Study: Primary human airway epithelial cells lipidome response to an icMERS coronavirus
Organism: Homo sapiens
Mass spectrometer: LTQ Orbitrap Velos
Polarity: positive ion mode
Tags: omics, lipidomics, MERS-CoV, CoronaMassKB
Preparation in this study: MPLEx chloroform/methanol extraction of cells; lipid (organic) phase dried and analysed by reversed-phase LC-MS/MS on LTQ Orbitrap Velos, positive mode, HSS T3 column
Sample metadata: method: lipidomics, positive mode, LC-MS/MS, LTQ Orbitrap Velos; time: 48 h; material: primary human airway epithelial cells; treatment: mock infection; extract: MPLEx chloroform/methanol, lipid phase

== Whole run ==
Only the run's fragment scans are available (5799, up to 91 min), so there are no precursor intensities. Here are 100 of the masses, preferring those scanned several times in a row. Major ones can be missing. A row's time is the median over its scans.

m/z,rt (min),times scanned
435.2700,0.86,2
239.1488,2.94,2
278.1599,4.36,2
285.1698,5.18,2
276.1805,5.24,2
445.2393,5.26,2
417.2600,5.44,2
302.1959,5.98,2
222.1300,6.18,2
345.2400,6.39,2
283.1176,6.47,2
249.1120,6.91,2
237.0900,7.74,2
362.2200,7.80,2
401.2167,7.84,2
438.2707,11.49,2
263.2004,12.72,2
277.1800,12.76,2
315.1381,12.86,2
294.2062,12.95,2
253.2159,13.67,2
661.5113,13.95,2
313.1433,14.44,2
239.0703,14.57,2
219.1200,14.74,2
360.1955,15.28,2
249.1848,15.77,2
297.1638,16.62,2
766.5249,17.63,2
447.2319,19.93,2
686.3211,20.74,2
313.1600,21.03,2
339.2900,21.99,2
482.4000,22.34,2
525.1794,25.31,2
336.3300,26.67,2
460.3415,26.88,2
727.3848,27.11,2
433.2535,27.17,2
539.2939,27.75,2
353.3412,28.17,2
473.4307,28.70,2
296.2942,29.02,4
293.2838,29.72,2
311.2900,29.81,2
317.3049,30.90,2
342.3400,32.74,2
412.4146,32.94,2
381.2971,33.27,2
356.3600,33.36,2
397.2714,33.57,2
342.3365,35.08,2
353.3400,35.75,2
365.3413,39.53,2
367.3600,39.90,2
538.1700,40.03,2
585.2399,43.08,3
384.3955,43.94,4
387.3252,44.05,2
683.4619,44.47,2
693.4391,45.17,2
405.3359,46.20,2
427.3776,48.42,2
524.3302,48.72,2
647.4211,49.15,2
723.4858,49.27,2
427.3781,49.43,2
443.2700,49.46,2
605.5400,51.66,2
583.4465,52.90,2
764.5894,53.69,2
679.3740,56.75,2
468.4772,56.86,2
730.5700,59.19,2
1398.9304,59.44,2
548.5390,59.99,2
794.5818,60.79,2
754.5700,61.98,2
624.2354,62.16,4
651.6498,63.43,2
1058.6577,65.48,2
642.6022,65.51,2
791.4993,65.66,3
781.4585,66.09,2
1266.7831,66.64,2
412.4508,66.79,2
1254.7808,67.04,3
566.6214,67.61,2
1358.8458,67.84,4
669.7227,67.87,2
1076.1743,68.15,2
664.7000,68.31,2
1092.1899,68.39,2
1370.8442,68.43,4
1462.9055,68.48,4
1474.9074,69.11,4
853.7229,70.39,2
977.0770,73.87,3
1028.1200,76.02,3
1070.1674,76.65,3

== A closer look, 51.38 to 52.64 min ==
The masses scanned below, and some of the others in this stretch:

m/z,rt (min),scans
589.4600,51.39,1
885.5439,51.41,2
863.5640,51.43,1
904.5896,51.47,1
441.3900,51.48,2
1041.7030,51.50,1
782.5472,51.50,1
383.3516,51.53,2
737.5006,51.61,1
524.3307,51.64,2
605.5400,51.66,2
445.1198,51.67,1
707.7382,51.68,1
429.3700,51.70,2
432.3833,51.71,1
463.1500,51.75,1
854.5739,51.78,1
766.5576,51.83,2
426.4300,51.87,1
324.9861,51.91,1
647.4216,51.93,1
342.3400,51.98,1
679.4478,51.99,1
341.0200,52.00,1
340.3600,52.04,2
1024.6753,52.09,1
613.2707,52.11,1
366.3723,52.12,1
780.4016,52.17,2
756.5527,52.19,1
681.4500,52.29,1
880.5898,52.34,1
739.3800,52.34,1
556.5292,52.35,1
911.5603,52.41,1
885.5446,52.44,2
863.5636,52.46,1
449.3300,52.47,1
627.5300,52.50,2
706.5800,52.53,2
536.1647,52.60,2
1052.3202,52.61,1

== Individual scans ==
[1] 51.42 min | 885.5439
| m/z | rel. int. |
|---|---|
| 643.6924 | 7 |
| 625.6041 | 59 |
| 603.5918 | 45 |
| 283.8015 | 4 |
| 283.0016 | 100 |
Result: Composition C45H83NaO13P+; not identified further. A better scan would help confirm this.

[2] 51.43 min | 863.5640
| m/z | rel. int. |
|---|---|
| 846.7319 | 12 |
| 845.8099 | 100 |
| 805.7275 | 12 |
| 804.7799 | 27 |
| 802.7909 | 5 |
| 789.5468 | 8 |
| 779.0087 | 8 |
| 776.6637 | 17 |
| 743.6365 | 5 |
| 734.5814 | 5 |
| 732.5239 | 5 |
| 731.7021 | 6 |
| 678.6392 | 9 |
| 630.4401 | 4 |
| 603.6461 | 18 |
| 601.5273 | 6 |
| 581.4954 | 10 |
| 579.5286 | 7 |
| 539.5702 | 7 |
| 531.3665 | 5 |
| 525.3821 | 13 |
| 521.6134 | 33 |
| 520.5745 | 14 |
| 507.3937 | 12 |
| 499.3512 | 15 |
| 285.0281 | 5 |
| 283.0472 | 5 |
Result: Composition C45H84O13P+; not identified further. This ion alone may not settle the call. Some main peaks are unassigned, so the spectrum may be mixed.

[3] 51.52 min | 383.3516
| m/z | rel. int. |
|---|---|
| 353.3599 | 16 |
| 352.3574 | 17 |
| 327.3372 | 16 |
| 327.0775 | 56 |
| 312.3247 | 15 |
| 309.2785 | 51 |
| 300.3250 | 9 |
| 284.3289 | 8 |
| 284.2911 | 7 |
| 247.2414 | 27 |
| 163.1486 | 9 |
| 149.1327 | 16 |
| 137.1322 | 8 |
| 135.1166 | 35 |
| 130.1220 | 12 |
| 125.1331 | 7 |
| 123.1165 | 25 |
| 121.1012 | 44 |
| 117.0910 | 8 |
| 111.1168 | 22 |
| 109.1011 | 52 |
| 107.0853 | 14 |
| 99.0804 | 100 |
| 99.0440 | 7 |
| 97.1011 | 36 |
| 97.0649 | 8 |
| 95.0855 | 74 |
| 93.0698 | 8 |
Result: Likely formula C24H46O3 ([M+H]+, ion C24H47O3+). Confidence 0.85.
Assigned peaks:
- 309.2785 = C20H37O2+ (loss of C4H10O)
- 163.1486 = C12H19+
- 149.1327 = C11H17+
- 137.1322 = C10H17+
- 135.1166 = C10H15+
- 125.1331 = C9H17+
- 123.1165 = C9H15+
- 121.1012 = C9H13+
- 117.0910 = C6H13O2+
- 111.1168 = C8H15+
- 109.1011 = C8H13+
- 107.0853 = C8H11+
- 99.0804 = C6H11O+
- 99.0440 = C5H7O2+
- 97.1011 = C7H13+
- 97.0649 = C6H9O+
- 95.0855 = C7H11+
- 93.0698 = C7H9+

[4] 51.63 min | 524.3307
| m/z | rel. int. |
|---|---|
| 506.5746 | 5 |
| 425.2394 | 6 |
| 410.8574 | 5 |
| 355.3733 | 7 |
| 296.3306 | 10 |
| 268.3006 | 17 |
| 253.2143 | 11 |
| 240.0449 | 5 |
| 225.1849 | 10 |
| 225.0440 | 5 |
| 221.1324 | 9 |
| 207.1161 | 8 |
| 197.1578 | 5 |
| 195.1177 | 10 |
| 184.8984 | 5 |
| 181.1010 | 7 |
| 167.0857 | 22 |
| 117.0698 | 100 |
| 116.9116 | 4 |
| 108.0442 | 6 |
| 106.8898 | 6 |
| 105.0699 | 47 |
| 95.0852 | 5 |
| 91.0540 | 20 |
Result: Best ion formula, uncertain: C39H42N+. Confidence 0.51.
Assigned peaks:
- 221.1324 = C17H17+
- 207.1161 = C16H15+
- 195.1177 = C15H15+
- 181.1010 = C14H13+
- 167.0857 = C13H11+
- 117.0698 = C9H9+
- 105.0699 = C8H9+
- 95.0852 = C7H11+
- 91.0540 = C7H7+

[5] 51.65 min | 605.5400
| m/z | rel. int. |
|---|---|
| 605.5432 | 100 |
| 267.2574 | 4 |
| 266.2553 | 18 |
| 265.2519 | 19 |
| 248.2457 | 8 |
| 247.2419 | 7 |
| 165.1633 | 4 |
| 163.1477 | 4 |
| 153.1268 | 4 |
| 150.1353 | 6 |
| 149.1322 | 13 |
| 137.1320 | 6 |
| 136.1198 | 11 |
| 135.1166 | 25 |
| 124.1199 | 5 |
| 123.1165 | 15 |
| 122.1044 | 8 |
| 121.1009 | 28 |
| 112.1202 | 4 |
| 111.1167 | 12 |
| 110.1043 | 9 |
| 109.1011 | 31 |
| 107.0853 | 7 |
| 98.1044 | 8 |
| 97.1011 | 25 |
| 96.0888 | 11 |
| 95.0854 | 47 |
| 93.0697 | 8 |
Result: Low-mass fragments fit 165.1633 C12H21+, 163.1477 C12H19+, 149.1322 C11H17+, 137.1320 C10H17+, 135.1166 C10H15+, 123.1165 C9H15+, 121.1009 C9H13+, 111.1167 C8H15+, 109.1011 C8H13+, 107.0853 C8H11+, 97.1011 C7H13+, 95.0854 C7H11+, 93.0697 C7H9+. Formula candidates: C41H69N2O+ 0.09.

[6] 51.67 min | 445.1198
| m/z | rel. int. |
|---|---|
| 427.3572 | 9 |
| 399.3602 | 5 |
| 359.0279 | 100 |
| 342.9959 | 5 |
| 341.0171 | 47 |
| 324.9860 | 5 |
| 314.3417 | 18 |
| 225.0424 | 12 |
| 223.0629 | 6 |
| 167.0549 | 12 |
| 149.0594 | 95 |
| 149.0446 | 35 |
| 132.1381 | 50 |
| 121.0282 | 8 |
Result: Likely siloxane background ion. Confidence 0.95.

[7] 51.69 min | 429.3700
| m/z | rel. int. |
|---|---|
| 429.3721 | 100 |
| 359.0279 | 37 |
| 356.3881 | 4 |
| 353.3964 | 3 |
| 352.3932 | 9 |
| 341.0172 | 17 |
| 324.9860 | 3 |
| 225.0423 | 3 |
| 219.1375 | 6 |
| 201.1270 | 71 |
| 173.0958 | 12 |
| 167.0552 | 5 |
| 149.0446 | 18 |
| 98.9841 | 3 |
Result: Likely siloxane background ion. Confidence 0.95.

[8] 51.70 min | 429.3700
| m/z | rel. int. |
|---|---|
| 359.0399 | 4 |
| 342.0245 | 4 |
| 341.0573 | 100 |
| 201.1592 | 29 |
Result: Likely siloxane background ion. A better scan would help confirm this. Confidence 0.93.

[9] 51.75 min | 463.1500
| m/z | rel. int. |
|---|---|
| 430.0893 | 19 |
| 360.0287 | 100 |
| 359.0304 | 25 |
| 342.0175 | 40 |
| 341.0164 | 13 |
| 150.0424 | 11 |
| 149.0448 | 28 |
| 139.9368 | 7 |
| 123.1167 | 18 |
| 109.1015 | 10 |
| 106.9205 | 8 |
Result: Low-mass fragments fit 123.1167 C9H15+, 109.1015 C8H13+.

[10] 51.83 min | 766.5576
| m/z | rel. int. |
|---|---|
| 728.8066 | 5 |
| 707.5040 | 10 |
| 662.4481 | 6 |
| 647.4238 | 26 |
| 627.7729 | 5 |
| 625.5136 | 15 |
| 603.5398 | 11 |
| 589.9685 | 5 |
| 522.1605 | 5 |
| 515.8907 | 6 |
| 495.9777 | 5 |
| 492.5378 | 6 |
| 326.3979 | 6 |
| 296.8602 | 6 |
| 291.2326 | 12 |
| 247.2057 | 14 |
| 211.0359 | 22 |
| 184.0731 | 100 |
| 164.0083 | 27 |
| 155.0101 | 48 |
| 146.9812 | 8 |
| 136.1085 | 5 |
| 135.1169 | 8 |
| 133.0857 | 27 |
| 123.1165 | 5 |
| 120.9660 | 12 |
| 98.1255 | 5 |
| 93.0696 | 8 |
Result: Best ion formula, uncertain: C40H81NO10P+. Confidence 0.79. Class: Glycerophospholipids.
Assigned peaks:
- 625.5136 = C34H74O7P+ (loss of C6H7NO3)
- 291.2326 = C19H31O2+
- 247.2057 = C17H27O+
- 211.0359 = C6H12O6P+
- 184.0731 = C5H15NO4P+
- 155.0101 = C3H8O5P+
- 135.1169 = C10H15+
- 123.1165 = C9H15+
- 93.0696 = C7H9+

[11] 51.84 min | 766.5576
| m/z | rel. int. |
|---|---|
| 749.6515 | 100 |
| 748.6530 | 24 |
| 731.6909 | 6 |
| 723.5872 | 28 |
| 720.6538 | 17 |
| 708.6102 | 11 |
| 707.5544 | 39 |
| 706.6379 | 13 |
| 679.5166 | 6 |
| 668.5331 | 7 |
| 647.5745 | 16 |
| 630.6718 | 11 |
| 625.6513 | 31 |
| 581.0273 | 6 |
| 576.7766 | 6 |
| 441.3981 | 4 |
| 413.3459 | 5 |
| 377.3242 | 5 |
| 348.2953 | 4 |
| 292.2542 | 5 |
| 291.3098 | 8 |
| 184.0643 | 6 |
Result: Best ion formula, uncertain: C40H81NO10P+. Some main peaks are unassigned, so the spectrum may be mixed.

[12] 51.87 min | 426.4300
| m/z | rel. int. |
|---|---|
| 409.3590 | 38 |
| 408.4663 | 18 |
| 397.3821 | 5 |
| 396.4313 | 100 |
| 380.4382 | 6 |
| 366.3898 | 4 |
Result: Best ion formula, uncertain: C27H56NO2+.

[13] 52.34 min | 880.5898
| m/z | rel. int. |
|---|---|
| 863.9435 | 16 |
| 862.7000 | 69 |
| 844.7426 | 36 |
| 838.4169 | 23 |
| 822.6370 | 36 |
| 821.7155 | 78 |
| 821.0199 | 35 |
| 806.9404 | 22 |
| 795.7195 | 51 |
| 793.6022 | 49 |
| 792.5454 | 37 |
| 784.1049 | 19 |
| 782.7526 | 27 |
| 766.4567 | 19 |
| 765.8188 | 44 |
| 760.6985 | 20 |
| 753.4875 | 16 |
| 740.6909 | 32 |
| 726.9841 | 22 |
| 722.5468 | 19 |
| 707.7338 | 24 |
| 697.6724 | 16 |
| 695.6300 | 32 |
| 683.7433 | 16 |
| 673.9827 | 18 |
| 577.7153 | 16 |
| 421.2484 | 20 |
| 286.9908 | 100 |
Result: Best ion formula, uncertain: C45H87NO13P+. Some main peaks are unassigned, so the spectrum may be mixed.

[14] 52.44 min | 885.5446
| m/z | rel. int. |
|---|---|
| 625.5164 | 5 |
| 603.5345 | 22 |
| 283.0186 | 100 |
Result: Likely formula C45H83O13P ([M+Na]+, ion C45H83NaO13P+). Confidence 0.94. Class: Glycerophospholipids.
Assigned peaks:
- 283.0186 = C6H13NaO9P+

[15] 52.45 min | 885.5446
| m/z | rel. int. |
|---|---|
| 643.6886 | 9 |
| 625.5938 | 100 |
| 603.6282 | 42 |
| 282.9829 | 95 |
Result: Likely formula C45H83O13P ([M+Na]+, ion C45H83NaO13P+). Confidence 0.90. Class: Glycerophospholipids. A better scan would help confirm this.
Assigned peaks:
- 625.5938 = C43H77O2+
- 282.9829 = C5H9NaO10P+

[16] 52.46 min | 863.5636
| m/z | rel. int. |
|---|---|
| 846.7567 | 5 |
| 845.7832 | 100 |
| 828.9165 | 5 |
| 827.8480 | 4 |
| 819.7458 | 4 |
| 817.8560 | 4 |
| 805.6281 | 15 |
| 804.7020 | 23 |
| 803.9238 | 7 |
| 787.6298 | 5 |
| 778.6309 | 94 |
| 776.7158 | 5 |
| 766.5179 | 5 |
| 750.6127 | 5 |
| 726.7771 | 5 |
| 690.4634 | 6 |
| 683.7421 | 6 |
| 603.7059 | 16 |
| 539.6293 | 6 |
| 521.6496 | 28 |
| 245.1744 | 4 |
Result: Appears at about the same time as scan 14, and the two masses fit one molecule, C45H83O13P, as [M+Na]+ there and [M+H]+ here. That would make the ion C45H84O13P+.

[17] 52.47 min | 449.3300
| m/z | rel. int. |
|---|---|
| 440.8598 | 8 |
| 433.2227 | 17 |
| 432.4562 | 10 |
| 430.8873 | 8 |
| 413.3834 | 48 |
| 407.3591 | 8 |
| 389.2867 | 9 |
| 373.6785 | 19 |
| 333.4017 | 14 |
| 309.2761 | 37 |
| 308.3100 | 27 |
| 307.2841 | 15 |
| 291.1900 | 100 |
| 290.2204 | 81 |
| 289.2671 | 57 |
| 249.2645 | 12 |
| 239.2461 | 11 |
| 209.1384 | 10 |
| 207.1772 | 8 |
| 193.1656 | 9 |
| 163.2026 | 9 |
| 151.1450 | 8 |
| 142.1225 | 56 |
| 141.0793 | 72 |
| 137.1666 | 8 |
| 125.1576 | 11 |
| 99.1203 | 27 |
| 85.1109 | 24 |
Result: Mass differences fit C2H8NO4P to 308.3100. Low-mass fragments fit 142.1225 C8H16NO+.

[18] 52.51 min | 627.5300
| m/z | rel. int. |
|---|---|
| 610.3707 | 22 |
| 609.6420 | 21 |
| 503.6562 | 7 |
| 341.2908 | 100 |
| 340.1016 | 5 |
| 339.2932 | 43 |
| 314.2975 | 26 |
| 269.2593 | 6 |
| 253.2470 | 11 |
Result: Best ion formula, uncertain: C41H71O4+. A better scan would help confirm this. Some main peaks are unassigned, so the spectrum may be mixed.

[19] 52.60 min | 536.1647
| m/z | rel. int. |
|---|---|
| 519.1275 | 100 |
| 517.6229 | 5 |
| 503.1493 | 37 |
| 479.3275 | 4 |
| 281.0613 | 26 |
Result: Likely siloxane background ion. A better scan would help confirm this. Confidence 0.93.

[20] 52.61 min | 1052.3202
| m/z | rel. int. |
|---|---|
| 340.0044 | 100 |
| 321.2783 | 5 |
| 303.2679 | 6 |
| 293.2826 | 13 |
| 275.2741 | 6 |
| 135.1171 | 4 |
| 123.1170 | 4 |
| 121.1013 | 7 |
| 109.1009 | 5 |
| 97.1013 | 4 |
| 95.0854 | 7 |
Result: Low-mass fragments fit 121.1013 C9H13+, 95.0854 C7H11+.

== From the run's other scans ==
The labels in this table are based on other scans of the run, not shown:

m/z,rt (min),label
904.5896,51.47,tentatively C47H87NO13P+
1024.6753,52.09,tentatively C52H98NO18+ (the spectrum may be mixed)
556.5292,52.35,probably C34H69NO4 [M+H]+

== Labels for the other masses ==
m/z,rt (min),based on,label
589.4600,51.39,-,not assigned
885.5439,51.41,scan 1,probably C45H83NaO13P+
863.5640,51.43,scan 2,probably C45H84O13P+ (the spectrum may be mixed)
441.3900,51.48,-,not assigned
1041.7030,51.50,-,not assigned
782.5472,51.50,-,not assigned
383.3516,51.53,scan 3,probably C24H46O3 [M+H]+
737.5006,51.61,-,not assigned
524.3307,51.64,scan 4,tentatively C39H42N+
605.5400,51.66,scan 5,not assigned
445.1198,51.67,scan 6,probably a siloxane background ion
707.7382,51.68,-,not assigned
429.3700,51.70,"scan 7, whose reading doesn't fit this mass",not assigned
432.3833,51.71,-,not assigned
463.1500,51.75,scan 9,not assigned
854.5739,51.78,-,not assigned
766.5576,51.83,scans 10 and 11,tentatively C40H81NO10P+
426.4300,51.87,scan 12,tentatively C27H56NO2+
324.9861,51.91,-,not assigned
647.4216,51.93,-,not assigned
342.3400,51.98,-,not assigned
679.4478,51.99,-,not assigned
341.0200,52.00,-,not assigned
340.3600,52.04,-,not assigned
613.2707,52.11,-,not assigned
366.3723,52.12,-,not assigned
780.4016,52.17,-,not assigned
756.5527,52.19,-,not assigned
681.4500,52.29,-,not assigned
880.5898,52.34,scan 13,tentatively C45H87NO13P+ (the spectrum may be mixed)
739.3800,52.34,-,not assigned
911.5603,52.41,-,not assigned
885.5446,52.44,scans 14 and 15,probably C45H83O13P [M+Na]+
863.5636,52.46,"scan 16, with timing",probably [M+H]+ of the molecule that gives 885.5446 (C45H83O13P)
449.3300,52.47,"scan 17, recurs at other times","not assigned (perhaps background, or a peak's tail)"
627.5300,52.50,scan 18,tentatively C41H71O4+ (the spectrum may be mixed)
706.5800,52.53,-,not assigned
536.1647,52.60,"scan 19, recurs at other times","probably a siloxane background ion (perhaps background, or a peak's tail)"
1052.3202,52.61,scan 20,not assigned

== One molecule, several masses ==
- At 52.44 min, 2 masses probably come from one molecule, C45H83O13P: 885.5446 [M+Na]+ and 863.5636 [M+H]+.